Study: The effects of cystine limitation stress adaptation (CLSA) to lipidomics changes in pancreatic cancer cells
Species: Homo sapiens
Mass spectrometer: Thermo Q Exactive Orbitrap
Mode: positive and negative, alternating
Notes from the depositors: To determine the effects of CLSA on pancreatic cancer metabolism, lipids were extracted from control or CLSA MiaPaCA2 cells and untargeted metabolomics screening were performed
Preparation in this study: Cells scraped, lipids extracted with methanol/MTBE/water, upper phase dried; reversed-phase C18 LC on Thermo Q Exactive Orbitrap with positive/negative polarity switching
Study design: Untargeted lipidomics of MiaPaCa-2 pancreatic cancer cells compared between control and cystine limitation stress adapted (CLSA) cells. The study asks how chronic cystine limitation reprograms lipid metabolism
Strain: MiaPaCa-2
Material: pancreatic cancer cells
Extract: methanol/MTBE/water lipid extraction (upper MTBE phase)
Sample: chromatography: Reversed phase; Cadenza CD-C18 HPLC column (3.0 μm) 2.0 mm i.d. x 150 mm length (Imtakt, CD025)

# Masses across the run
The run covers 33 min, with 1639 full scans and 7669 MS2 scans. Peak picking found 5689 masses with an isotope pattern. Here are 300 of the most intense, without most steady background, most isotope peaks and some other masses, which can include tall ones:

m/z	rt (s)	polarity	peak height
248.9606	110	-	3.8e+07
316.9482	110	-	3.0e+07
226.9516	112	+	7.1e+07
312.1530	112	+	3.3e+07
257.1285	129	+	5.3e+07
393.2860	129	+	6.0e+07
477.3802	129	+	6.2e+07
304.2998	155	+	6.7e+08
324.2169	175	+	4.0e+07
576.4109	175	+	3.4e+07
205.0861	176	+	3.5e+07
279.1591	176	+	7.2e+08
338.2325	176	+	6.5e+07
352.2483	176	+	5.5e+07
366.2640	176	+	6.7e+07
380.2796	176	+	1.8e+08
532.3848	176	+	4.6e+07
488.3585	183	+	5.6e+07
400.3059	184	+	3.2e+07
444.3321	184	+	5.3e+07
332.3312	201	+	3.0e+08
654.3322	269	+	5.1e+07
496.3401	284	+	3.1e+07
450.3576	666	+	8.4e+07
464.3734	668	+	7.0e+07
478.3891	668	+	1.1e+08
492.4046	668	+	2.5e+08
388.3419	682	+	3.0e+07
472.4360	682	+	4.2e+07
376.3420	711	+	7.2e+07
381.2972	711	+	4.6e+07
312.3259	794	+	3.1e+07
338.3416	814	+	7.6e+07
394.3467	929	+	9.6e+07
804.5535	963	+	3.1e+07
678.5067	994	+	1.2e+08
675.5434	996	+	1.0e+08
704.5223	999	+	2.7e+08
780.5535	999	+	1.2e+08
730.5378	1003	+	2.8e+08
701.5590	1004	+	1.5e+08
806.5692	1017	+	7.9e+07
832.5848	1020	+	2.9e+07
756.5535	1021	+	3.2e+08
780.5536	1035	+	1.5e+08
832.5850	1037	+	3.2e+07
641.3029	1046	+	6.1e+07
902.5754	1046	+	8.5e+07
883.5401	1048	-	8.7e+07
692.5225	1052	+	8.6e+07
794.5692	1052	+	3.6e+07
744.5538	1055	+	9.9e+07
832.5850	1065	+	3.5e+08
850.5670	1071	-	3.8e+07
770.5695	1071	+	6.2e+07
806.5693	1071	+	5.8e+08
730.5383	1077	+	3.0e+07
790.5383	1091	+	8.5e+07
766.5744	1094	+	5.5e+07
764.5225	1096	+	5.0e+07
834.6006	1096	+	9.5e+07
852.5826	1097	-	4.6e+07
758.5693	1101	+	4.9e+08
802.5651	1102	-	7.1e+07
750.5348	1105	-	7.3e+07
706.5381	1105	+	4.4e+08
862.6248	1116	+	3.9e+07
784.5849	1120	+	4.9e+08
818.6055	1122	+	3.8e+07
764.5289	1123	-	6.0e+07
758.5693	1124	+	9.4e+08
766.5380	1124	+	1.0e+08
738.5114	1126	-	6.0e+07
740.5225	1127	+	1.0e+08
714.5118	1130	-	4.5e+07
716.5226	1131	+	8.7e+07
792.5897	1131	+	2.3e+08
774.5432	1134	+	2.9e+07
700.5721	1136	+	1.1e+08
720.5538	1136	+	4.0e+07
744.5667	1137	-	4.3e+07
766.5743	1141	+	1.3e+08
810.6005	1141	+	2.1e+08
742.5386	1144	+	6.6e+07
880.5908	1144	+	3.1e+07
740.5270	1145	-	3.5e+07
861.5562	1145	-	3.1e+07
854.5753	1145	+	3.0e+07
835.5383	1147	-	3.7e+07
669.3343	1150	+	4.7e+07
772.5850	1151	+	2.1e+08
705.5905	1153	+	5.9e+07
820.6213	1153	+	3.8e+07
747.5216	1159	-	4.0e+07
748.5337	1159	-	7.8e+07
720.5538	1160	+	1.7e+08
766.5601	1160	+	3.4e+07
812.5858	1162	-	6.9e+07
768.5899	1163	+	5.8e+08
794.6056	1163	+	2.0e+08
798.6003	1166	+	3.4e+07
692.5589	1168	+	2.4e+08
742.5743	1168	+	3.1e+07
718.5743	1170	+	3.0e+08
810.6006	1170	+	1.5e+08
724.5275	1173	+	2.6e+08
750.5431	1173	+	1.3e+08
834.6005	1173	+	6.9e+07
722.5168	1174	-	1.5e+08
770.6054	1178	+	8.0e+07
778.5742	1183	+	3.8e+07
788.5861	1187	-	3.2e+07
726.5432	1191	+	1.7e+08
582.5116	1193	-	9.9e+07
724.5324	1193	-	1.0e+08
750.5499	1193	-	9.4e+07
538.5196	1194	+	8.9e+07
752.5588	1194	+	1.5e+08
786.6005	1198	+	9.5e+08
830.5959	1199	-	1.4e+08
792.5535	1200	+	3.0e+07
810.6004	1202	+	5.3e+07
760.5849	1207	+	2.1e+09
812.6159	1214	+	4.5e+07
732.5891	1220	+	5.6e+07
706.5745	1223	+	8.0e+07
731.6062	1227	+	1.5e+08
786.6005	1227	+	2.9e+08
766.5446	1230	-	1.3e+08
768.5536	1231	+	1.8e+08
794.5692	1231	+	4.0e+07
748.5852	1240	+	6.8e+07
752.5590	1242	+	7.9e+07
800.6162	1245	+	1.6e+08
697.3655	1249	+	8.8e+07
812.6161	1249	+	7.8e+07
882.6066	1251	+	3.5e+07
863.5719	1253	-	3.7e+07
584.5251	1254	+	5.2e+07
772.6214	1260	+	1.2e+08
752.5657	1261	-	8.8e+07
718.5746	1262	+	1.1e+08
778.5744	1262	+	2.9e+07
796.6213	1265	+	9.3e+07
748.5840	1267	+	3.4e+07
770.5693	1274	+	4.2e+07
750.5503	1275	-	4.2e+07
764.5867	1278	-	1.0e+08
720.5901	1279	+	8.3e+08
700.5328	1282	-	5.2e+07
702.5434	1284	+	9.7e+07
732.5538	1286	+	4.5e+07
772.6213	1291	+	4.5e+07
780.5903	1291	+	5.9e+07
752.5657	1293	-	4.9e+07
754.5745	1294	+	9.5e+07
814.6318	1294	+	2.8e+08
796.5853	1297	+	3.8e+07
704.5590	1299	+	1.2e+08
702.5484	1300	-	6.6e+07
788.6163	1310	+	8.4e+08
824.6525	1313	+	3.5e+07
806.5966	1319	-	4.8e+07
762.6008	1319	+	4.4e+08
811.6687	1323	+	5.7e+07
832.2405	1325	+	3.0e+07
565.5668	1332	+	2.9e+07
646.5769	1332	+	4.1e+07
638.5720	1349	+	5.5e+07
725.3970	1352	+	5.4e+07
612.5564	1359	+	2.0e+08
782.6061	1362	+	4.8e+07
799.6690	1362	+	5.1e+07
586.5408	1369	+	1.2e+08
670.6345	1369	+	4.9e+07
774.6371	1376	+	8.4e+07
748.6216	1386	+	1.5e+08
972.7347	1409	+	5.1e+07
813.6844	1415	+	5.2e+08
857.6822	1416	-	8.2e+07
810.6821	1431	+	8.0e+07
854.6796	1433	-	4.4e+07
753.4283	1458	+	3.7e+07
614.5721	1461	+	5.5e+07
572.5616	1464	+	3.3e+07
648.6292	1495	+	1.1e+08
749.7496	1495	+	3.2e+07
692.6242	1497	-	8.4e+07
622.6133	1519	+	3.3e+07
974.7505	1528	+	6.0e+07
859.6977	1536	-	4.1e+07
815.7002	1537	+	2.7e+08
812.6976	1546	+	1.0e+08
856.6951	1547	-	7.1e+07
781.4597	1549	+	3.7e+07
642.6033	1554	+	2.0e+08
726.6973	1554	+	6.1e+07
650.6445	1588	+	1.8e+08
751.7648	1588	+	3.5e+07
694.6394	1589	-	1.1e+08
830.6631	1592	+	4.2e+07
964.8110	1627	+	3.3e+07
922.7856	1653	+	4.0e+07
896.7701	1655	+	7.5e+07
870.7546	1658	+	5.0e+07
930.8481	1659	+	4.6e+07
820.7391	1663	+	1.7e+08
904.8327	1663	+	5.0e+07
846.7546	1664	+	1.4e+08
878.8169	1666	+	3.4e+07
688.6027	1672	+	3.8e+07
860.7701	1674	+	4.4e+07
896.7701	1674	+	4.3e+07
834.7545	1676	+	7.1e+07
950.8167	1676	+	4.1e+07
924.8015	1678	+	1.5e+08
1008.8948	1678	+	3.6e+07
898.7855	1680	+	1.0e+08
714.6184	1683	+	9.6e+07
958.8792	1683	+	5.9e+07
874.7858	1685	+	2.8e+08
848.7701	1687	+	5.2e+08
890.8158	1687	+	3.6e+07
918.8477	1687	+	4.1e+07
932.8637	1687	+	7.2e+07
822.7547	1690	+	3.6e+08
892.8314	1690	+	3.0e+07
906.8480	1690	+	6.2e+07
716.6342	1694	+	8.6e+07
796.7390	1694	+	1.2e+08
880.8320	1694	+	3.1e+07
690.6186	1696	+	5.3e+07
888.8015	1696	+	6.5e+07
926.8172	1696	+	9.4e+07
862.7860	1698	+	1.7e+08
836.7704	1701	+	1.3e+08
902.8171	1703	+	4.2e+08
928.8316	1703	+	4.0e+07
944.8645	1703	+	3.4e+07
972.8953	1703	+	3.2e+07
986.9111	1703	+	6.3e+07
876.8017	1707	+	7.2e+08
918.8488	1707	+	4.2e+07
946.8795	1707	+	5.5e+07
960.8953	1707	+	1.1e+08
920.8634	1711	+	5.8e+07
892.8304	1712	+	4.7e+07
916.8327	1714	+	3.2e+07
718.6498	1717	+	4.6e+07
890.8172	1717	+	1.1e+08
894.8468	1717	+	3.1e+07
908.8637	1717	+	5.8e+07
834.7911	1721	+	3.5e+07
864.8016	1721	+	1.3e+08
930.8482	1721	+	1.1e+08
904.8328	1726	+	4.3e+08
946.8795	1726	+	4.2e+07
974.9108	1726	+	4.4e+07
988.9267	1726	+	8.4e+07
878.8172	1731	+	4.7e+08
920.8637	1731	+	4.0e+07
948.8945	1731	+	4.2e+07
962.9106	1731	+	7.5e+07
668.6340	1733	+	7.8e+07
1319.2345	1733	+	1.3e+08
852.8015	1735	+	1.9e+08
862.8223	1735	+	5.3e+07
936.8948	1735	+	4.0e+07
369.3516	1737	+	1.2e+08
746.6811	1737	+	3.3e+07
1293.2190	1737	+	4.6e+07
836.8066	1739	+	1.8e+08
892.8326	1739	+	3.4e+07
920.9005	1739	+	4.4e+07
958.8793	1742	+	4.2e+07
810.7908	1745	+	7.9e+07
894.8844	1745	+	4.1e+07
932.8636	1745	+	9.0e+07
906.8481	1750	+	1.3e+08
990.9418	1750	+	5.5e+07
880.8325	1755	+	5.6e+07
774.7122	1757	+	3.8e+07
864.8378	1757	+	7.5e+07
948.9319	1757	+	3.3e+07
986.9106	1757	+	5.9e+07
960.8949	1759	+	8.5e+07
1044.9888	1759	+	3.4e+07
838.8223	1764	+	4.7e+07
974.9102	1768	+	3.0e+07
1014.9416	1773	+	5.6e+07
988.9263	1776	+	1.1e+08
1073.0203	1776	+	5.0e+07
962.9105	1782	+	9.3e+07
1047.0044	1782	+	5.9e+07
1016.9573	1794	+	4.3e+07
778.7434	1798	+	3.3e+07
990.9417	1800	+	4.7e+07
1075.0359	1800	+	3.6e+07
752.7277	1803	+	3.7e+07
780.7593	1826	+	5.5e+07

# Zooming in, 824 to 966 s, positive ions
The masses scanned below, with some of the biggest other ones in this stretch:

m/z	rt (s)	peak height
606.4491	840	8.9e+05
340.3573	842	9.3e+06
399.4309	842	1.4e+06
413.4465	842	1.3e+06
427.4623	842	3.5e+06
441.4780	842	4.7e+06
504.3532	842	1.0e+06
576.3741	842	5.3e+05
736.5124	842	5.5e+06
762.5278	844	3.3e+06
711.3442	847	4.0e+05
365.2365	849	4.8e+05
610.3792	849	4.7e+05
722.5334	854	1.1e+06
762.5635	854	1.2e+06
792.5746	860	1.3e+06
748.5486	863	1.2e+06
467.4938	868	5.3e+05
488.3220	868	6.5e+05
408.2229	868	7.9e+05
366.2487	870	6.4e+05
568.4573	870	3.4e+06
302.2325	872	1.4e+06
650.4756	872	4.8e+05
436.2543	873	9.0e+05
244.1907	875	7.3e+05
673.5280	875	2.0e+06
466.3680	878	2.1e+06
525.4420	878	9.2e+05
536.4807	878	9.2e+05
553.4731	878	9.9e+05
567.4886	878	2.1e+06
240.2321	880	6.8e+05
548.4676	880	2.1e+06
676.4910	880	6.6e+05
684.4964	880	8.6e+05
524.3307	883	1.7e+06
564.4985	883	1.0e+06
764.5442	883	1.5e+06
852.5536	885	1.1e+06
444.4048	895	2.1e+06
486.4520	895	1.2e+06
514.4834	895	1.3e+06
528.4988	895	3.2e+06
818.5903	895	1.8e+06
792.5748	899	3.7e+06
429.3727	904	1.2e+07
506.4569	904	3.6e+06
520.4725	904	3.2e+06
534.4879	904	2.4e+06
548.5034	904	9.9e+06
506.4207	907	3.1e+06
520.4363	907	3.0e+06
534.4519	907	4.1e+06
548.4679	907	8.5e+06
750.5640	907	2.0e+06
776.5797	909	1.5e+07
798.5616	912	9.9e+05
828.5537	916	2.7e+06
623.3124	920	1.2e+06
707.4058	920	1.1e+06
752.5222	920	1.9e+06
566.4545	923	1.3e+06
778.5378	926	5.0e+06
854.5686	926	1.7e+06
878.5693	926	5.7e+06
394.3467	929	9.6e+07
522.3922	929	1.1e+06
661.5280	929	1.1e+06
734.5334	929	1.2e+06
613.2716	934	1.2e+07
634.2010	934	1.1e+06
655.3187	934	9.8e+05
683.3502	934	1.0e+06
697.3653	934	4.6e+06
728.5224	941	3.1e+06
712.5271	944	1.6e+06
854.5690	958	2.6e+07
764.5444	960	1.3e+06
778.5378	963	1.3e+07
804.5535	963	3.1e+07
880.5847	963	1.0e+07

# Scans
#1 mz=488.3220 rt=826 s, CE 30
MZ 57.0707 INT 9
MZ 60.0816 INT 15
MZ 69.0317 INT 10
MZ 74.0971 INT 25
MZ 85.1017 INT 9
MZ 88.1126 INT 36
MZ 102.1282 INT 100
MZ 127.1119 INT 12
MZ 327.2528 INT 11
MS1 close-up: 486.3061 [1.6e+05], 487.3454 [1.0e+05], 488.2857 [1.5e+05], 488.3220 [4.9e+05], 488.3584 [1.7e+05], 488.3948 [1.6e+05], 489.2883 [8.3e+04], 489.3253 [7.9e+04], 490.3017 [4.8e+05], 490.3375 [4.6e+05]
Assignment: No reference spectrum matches. Candidate ion formulas, none certain: C25H46NO8+, score 0.85. If C25H46NO8+: fragments: 327.2528 C19H35O4+, 127.1119 C8H15O+, 85.1017 C6H13+, 57.0707 C4H9+.

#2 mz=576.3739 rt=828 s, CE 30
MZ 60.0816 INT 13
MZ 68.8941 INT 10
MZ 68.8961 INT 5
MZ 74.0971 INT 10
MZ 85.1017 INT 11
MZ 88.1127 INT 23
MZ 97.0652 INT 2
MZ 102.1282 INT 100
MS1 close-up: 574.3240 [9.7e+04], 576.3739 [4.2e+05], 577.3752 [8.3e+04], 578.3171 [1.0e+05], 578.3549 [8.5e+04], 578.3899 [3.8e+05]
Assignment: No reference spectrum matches. Candidate ion formulas, none certain: C29H54NO10+, score 0.85. By mass alone: 102.1282 C6H16N+, 88.1127 C5H14N+, 85.1017 C6H13+, 74.0971 C4H12N+, 60.0816 C3H10N+.

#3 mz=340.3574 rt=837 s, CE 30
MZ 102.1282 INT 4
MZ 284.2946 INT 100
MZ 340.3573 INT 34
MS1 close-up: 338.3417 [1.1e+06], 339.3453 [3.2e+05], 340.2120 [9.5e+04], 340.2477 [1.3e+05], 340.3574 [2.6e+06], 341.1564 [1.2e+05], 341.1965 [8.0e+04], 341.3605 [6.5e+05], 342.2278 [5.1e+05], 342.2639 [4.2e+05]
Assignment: Ion formula C22H46NO+; adduct and structure open. (p = 0.98).
Peaks: 340.3573: precursor | 284.2946: C18H38NO+ | 102.1282: C6H16N+

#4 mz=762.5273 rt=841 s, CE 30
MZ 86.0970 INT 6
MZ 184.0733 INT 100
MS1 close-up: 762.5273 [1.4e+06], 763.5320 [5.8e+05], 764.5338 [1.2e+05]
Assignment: Ion C40H77NO10P+, likely [M+H]+ of C40H76NO10P; structure open. (p = 0.96). Class: Glycerophospholipids.
Peaks: 184.0733: C5H15NO4P+ | 86.0970: C5H12N+

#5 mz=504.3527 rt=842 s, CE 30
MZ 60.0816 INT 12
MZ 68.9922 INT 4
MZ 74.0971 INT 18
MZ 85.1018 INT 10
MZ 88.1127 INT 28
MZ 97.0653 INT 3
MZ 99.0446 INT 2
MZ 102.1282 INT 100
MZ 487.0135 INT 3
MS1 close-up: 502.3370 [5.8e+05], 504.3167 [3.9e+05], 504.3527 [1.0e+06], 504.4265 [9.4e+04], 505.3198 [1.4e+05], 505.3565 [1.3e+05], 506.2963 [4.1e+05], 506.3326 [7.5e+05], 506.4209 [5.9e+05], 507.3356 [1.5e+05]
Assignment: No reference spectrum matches. Candidate ion formulas, none certain: C26H50NO8+, score 0.85. If C26H50NO8+: fragments: 102.1282 C6H16N+, 88.1127 C5H14N+, 85.1018 C6H13+, 74.0971 C4H12N+, 60.0816 C3H10N+.

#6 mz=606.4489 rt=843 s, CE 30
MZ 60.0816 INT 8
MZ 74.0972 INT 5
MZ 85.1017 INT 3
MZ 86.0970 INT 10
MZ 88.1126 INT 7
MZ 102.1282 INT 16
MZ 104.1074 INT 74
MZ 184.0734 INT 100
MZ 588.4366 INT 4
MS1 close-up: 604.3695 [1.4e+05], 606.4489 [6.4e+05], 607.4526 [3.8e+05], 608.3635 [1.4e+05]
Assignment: Fragments are those of a lysophosphatidylcholine. Mass fits LPC 24:1, C32H64NO7P, as [M+H]+.
Peaks: 184.0734: C5H15NO4P+ | 104.1074: C5H14NO+ | 102.1282: C6H16N+ | 88.1126: C5H14N+ | 86.0970: C5H12N+ | 74.0972: C4H12N+ | 60.0816: C3H10N+

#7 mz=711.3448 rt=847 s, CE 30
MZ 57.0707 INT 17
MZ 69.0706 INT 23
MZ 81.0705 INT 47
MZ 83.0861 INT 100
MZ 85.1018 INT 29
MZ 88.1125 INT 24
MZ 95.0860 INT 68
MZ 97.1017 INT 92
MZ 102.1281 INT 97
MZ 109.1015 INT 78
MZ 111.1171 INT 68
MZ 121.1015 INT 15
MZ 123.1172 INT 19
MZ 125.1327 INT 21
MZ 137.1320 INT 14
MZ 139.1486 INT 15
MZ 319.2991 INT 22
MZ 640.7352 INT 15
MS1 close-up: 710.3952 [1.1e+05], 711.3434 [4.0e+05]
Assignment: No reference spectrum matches. Formula: undetermined. By mass alone: 139.1486 C10H19+, 137.1320 C10H17+, 125.1327 C9H17+, 123.1172 C9H15+, 121.1015 C9H13+, 111.1171 C8H15+, 109.1015 C8H13+, 102.1281 C6H16N+, 97.1017 C7H13+, 95.0860 C7H11+, 88.1125 C5H14N+, 85.1018 C6H13+, 83.0861 C6H11+, 81.0705 C6H9+, 69.0706 C5H9+, 57.0707 C4H9+.

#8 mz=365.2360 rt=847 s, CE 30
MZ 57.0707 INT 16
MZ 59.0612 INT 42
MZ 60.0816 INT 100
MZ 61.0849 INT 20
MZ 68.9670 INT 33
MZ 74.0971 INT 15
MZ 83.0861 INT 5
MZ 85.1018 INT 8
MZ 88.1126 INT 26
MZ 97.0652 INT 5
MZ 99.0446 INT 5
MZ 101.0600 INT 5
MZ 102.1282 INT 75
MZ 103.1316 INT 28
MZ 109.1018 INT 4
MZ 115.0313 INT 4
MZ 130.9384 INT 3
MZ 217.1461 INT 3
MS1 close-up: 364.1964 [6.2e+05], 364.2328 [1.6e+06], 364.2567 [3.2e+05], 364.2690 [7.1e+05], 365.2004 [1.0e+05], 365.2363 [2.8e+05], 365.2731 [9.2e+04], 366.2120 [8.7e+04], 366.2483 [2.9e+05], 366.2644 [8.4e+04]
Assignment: Tentative composition C17H34NO7+. What was isolated is the M+1 isotope of that ion. (p = 0.57)

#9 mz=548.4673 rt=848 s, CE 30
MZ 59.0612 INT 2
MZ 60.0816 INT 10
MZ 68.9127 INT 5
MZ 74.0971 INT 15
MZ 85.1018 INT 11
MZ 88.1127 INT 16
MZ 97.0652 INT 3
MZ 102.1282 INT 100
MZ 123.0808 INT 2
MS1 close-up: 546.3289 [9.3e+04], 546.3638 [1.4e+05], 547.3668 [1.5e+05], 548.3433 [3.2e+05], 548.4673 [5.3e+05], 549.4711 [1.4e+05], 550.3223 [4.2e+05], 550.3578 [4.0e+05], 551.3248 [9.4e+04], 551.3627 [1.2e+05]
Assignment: Level 4: C34H62NO4+.
Peaks: 85.1018: C6H13+

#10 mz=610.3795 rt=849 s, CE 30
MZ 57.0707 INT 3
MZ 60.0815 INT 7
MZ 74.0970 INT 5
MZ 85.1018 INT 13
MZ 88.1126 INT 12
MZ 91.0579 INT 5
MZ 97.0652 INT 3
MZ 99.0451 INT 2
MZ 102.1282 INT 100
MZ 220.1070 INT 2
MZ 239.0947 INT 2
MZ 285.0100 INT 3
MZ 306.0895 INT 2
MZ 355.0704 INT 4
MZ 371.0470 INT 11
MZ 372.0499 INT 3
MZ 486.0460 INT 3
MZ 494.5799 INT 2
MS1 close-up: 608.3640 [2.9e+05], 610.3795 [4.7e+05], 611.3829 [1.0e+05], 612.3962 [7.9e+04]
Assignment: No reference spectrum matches. Candidate ion formulas, none certain: C29H56NO12+, score 0.62. By mass alone: 102.1282 C6H16N+, 88.1126 C5H14N+, 85.1018 C6H13+, 74.0970 C4H12N+, 60.0815 C3H10N+.

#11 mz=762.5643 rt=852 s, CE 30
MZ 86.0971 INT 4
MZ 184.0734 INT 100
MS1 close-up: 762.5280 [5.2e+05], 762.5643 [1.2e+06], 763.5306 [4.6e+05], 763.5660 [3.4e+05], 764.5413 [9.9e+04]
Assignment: Tentatively the lipid PC 33:1;O (C41H81NO9P, [M]+). (p = 0.87).
Peaks: 184.0734: C5H15NO4P+ | 86.0971: C5H12N+

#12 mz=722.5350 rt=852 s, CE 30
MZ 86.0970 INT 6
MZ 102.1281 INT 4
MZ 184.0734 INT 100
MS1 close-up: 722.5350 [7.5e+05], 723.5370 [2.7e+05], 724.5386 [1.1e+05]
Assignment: Tentatively the lipid PC 30:0;O (C38H76NO9P, [M+H]+). (p = 0.74).
Peaks: 184.0734: C5H15NO4P+ | 102.1281: C6H16N+ | 86.0970: C5H12N+

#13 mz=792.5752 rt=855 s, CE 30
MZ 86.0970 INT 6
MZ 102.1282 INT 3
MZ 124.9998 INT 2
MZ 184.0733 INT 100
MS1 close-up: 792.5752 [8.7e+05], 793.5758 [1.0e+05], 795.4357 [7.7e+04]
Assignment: [M+H]+ of PC 34:1;O2, C42H82NO10P. (p = 0.92).
Peaks: 184.0733: C5H15NO4P+ | 86.0970: C5H12N+

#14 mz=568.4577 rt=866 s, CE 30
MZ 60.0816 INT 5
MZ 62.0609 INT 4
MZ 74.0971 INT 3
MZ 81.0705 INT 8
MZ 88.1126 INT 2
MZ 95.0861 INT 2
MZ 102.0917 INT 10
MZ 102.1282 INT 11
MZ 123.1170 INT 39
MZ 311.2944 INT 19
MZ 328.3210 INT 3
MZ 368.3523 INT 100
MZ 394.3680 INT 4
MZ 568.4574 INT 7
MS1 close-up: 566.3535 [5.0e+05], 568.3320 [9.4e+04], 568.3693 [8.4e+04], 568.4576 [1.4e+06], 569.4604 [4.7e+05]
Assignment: Ion formula C33H62NO6+; adduct and structure open. (p = 0.99). Class: Fatty Acyls.
Peaks: 568.4574: precursor | 394.3680: C25H48NO2+ | 368.3523: C23H46NO2+ | 311.2944: C20H39O2+ | 123.1170: C9H15+ | 102.1282: C6H16N+ | 102.0917: C5H12NO+ | 81.0705: C6H9+ | 62.0609: C2H8NO+ | 60.0816: C3H10N+

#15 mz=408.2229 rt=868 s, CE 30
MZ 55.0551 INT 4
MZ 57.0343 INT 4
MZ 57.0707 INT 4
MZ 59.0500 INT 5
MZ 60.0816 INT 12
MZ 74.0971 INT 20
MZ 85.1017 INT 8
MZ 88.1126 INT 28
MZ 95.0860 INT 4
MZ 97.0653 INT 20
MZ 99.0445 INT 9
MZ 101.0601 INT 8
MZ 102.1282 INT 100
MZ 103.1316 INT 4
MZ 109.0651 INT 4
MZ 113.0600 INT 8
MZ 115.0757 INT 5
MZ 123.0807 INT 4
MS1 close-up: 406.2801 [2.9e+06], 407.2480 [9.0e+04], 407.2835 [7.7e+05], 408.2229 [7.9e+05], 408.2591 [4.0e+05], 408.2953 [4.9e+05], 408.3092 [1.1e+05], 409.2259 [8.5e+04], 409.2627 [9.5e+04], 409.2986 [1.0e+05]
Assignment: Tentative composition C18H34NO9+. (p = 0.78) The spectrum may be mixed.
Peaks: 123.0807: C8H11O+ | 115.0757: C6H11O2+ | 113.0600: C6H9O2+ | 109.0651: C7H9O+ | 101.0601: C5H9O2+ | 99.0445: C5H7O2+ | 97.0653: C6H9O+ | 85.1017: C6H13+ | 59.0500: C3H7O+ | 57.0343: C3H5O+

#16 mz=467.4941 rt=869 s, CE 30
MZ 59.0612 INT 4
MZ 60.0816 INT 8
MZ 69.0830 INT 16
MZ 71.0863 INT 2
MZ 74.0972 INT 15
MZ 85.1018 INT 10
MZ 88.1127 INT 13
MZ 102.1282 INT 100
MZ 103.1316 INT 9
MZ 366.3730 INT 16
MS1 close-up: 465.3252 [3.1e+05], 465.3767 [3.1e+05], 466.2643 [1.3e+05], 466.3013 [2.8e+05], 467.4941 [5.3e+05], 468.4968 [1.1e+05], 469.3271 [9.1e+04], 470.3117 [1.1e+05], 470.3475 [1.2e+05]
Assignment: Ion C30H63N2O+, likely [M+NH4]+ of C30H59NO; structure open. (p = 0.83).
Peaks: 366.3730: C24H48NO+ | 102.1282: C6H16N+ | 88.1127: C5H14N+ | 85.1018: C6H13+ | 74.0972: C4H12N+ | 60.0816: C3H10N+

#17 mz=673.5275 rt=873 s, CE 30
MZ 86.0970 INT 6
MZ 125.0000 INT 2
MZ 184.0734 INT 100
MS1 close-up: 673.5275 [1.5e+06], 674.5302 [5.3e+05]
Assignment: Fragments are those of a sphingomyelin. Mass fits SM 32:2;O2, C37H73N2O6P, as [M+H]+.
Peaks: 184.0734: C5H15NO4P+ | 86.0970: C5H12N+

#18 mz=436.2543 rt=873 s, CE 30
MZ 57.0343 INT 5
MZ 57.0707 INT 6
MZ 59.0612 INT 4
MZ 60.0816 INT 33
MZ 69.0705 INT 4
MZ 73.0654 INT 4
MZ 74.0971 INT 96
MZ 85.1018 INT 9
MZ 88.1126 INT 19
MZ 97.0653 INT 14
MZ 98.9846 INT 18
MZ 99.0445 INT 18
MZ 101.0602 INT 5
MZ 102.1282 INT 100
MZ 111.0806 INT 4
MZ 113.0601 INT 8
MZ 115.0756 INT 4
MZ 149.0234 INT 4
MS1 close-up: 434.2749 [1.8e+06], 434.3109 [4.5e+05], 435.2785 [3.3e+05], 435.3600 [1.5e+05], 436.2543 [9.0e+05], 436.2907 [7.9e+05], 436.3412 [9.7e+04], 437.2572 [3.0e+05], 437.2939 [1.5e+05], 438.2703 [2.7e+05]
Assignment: Tentative composition C20H38NO9+. This spectrum alone may not be enough to confirm it. (p = 0.65).
Peaks: 113.0601: C6H9O2+ | 101.0602: C5H9O2+ | 99.0445: C5H7O2+ | 97.0653: C6H9O+ | 85.1018: C6H13+ | 57.0707: C4H9+ | 57.0343: C3H5O+

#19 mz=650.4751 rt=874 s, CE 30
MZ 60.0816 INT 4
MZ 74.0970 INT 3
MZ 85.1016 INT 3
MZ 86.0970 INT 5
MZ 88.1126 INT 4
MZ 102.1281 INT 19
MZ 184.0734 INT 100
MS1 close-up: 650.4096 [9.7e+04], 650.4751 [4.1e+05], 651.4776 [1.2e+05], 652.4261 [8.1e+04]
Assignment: PC 26:0, C34H68NO8P, [M+H]+; phosphatidylcholine by its class-specific fragments.
Peaks: 184.0734: C5H15NO4P+ | 102.1281: C6H16N+ | 86.0970: C5H12N+ | 60.0816: C3H10N+

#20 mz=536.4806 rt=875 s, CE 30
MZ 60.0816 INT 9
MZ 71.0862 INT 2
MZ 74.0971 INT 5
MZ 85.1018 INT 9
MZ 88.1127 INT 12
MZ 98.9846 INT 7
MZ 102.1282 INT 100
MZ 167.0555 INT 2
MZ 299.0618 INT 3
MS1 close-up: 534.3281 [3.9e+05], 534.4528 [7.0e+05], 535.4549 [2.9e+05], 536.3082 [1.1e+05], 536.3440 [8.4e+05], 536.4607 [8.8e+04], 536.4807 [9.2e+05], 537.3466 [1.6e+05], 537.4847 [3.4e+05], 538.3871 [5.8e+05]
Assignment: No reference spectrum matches. Candidate ion formulas, none certain: C30H67NO4P+, score 0.82. If C30H67NO4P+: fragments: 102.1282 C6H16N+, 98.9846 H4O4P+, 88.1127 C5H14N+, 85.1018 C6H13+, 74.0971 C4H12N+, 60.0816 C3H10N+. The spectrum may be mixed.

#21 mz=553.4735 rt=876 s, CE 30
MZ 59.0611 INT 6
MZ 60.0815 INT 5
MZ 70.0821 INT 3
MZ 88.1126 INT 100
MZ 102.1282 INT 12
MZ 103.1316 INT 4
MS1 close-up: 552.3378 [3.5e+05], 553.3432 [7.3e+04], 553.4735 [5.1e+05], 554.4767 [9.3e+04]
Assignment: Formula C36H60N2O2 ([M+H]+), rings plus double bonds: 8. No structure assigned.
Peaks: 102.1282: C6H16N+ | 88.1126: C5H14N+ | 60.0815: C3H10N+ | 59.0611: C2H7N2+

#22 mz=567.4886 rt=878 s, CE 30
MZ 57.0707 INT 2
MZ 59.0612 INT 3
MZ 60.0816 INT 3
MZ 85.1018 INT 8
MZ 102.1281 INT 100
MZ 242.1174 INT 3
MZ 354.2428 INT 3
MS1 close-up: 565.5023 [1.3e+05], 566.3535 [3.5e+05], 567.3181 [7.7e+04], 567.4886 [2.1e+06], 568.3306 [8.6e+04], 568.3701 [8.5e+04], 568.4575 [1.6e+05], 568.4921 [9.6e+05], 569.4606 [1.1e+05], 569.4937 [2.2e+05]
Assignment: Formula only (level 4): C37H62N2O2, [M+H]+.
Peaks: 102.1281: C6H16N+ | 85.1018: C6H13+

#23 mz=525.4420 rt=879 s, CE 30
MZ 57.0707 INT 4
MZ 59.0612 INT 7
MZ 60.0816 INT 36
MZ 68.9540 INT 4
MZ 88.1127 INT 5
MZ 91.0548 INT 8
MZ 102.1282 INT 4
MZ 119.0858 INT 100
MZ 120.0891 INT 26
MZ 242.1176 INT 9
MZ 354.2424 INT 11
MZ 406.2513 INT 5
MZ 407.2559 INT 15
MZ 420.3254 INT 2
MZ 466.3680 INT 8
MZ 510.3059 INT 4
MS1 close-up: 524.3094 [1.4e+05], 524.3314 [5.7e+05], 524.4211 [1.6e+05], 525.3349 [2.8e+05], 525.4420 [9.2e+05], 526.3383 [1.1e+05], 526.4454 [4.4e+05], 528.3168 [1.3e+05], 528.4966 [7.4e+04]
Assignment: Best formula C34H56N2O2 as [M+H]+; not identified further.
Peaks: 466.3680: C31H48NO2+ | 354.2424: C23H32NO2+ | 242.1176: C15H16NO2+ | 119.0858: C9H11+ | 102.1282: C6H16N+ | 91.0548: C7H7+ | 88.1127: C5H14N+ | 60.0816: C3H10N+ | 59.0612: C2H7N2+ | 57.0707: C4H9+

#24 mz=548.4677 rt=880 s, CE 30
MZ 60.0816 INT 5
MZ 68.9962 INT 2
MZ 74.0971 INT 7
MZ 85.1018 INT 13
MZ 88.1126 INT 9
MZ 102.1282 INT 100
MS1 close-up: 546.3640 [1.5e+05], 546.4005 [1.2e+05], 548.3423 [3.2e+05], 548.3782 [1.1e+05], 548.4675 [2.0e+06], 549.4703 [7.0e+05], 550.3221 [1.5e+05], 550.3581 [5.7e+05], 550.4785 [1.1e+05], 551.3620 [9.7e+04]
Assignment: Precursor ion composition C34H62NO4+; no structure assigned.
Peaks: 85.1018: C6H13+

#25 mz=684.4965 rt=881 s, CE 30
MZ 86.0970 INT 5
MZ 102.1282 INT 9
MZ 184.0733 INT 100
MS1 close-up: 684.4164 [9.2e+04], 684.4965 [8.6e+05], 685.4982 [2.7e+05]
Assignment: ether phosphatidylcholine; PC O-30:4; C38H70NO7P; [M+H]+.
Peaks: 184.0733: C5H15NO4P+ | 102.1282: C6H16N+ | 86.0970: C5H12N+

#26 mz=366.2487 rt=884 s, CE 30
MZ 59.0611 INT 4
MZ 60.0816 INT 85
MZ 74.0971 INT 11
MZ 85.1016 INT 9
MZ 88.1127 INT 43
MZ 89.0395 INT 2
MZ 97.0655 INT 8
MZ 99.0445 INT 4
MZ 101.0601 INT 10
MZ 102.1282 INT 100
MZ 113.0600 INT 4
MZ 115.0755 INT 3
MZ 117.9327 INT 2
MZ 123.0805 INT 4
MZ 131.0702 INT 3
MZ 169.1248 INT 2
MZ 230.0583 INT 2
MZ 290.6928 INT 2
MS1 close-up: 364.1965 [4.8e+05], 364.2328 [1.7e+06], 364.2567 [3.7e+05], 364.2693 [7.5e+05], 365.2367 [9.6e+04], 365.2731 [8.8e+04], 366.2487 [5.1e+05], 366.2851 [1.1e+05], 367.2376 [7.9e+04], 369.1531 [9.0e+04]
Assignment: Tentative composition C17H36NO7+. (p = 0.79).
Peaks: 123.0805: C8H11O+ | 101.0601: C5H9O2+ | 97.0655: C6H9O+ | 85.1016: C6H13+

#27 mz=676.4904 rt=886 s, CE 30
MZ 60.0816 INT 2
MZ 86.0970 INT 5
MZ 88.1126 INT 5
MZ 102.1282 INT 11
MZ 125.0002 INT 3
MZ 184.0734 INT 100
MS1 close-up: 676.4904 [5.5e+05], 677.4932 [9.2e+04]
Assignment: PC 28:1, C36H70NO8P, [M+H]+; phosphatidylcholine by its class-specific fragments.
Peaks: 184.0734: C5H15NO4P+ | 102.1282: C6H16N+ | 88.1126: C5H14N+ | 86.0970: C5H12N+

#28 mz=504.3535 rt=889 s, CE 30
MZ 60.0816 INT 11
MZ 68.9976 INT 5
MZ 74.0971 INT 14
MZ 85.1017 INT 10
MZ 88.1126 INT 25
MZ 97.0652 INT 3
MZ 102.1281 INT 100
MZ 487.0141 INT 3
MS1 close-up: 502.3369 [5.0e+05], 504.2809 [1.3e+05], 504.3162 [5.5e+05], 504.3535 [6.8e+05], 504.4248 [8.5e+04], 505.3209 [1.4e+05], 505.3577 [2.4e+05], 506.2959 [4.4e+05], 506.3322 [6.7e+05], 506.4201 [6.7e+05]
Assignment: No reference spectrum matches. Candidate ion formulas, none certain: C26H50NO8+, score 0.86. If C26H50NO8+: assigned ions: 102.1281 C6H16N+, 88.1126 C5H14N+, 85.1017 C6H13+, 74.0971 C4H12N+, 68.9976 C3HO2+, 60.0816 C3H10N+. The spectrum may be mixed.

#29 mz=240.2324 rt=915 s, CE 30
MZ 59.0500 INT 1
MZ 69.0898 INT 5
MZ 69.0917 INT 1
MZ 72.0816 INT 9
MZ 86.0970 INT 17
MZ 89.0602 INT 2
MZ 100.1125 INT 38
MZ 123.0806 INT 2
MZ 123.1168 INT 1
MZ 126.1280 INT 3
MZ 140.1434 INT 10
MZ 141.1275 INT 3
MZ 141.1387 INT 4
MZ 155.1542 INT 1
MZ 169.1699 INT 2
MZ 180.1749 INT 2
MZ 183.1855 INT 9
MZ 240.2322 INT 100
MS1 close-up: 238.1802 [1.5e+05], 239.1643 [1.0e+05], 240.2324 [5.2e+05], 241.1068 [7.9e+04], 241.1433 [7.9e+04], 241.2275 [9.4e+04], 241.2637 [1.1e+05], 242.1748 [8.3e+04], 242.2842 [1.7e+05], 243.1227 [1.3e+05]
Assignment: Ion C15H30NO+, likely [M+H]+ of C15H29NO; structure open. (p = 0.75).
Peaks: 240.2322: precursor | 180.1749: C12H22N+ | 141.1275: C9H17O+ | 140.1434: C9H18N+ | 126.1280: C8H16N+ | 123.0806: C8H11O+ | 100.1125: C6H14N+ | 86.0970: C5H12N+ | 72.0816: C4H10N+

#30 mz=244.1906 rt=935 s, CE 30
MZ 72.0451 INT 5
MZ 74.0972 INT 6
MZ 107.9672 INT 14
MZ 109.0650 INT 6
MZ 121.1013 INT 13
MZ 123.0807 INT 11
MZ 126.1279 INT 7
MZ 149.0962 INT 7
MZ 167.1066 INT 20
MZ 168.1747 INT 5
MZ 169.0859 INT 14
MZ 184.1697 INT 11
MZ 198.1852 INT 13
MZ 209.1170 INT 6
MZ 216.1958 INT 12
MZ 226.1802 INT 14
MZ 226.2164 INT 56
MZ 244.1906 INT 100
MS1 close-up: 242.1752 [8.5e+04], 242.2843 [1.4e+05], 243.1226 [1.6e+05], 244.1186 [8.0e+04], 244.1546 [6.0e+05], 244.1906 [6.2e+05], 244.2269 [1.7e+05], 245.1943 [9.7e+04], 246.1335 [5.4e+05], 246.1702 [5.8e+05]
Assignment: Tentative composition C13H26NO3+. (p = 0.69) The spectrum may be mixed.
Peaks: 244.1906: precursor | 226.1802: C13H24NO2+ | 216.1958: C12H26NO2+ | 198.1852: C12H24NO+ | 184.1697: C11H22NO+ | 168.1747: C11H22N+ | 167.1066: C10H15O2+ | 149.0962: C10H13O+ | 126.1279: C8H16N+ | 123.0807: C8H11O+ | 121.1013: C9H13+ | 109.0650: C7H9O+ | 74.0972: C4H12N+ | 72.0451: C3H6NO+

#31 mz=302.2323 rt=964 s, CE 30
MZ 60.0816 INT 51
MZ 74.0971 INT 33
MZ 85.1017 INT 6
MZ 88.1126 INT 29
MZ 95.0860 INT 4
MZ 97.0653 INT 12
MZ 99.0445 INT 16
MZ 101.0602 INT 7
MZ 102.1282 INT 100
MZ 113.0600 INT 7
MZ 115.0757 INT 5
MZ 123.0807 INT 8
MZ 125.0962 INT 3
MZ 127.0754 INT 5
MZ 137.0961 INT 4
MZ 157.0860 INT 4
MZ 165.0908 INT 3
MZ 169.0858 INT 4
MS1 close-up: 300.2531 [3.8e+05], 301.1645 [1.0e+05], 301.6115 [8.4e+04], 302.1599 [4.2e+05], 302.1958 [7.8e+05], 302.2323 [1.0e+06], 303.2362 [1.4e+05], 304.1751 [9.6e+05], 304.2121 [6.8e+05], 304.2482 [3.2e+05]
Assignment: Tentative composition C16H32NO4+. (p = 0.78) The spectrum may be mixed.
Peaks: 127.0754: C7H11O2+ | 123.0807: C8H11O+ | 115.0757: C6H11O2+ | 113.0600: C6H9O2+ | 101.0602: C5H9O2+ | 99.0445: C5H7O2+ | 97.0653: C6H9O+ | 85.1017: C6H13+

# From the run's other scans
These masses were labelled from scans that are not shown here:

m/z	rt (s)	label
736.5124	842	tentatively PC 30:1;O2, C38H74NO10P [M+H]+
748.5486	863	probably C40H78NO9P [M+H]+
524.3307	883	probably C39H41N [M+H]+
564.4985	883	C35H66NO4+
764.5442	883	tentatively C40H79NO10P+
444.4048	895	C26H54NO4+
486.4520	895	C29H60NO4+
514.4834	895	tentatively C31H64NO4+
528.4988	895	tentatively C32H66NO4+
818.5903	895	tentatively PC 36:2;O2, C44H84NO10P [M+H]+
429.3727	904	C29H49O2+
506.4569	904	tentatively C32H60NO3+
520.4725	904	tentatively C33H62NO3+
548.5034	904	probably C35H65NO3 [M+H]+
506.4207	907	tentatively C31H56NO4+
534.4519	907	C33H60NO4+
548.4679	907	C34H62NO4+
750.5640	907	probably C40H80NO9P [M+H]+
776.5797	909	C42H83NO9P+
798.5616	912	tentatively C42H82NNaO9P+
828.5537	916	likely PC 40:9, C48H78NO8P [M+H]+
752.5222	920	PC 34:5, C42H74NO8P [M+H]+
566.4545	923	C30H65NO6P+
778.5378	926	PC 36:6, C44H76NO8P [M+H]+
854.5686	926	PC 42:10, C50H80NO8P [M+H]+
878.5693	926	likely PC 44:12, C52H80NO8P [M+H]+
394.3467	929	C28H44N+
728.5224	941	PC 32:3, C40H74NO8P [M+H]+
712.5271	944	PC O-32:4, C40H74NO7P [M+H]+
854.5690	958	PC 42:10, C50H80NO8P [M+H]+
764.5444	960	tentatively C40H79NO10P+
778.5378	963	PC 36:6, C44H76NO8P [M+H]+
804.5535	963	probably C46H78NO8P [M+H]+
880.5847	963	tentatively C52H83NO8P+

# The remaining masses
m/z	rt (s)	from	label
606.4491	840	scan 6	LPC 24:1, C32H64NO7P [M+H]+
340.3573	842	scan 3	C22H46NO+
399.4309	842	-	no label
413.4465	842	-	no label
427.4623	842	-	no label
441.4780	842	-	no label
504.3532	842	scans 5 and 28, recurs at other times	no label (perhaps background, or a peak's tail)
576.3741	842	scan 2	no label
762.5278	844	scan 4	probably C40H76NO10P [M+H]+
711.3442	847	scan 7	no label
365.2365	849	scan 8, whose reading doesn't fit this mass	no label
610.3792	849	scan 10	no label
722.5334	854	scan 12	tentatively PC 30:0;O, C38H76NO9P [M+H]+
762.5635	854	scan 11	tentatively PC 33:1;O, C41H81NO9P [M]+
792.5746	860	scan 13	PC 34:1;O2, C42H82NO10P [M+H]+
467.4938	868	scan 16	probably C30H59NO [M+NH4]+
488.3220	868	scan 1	no label
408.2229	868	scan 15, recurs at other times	tentatively C18H34NO9+ (the spectrum may be mixed) (perhaps background, or a peak's tail)
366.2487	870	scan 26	tentatively C17H36NO7+
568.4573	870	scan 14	C33H62NO6+
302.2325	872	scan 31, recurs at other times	tentatively C16H32NO4+ (the spectrum may be mixed) (perhaps background, or a peak's tail)
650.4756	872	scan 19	PC 26:0, C34H68NO8P [M+H]+
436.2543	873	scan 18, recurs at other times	tentatively C20H38NO9+ (perhaps background, or a peak's tail)
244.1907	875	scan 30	tentatively C13H26NO3+ (the spectrum may be mixed)
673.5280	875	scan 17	SM 32:2;O2, C37H73N2O6P [M+H]+
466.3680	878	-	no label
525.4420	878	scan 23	probably C34H56N2O2 [M+H]+
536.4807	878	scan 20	no label
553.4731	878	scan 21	probably C36H60N2O2 [M+H]+
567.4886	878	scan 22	probably C37H62N2O2 [M+H]+
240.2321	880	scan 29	probably C15H29NO [M+H]+
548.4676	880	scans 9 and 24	C34H62NO4+
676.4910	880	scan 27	PC 28:1, C36H70NO8P [M+H]+
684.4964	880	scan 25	PC O-30:4, C38H70NO7P [M+H]+
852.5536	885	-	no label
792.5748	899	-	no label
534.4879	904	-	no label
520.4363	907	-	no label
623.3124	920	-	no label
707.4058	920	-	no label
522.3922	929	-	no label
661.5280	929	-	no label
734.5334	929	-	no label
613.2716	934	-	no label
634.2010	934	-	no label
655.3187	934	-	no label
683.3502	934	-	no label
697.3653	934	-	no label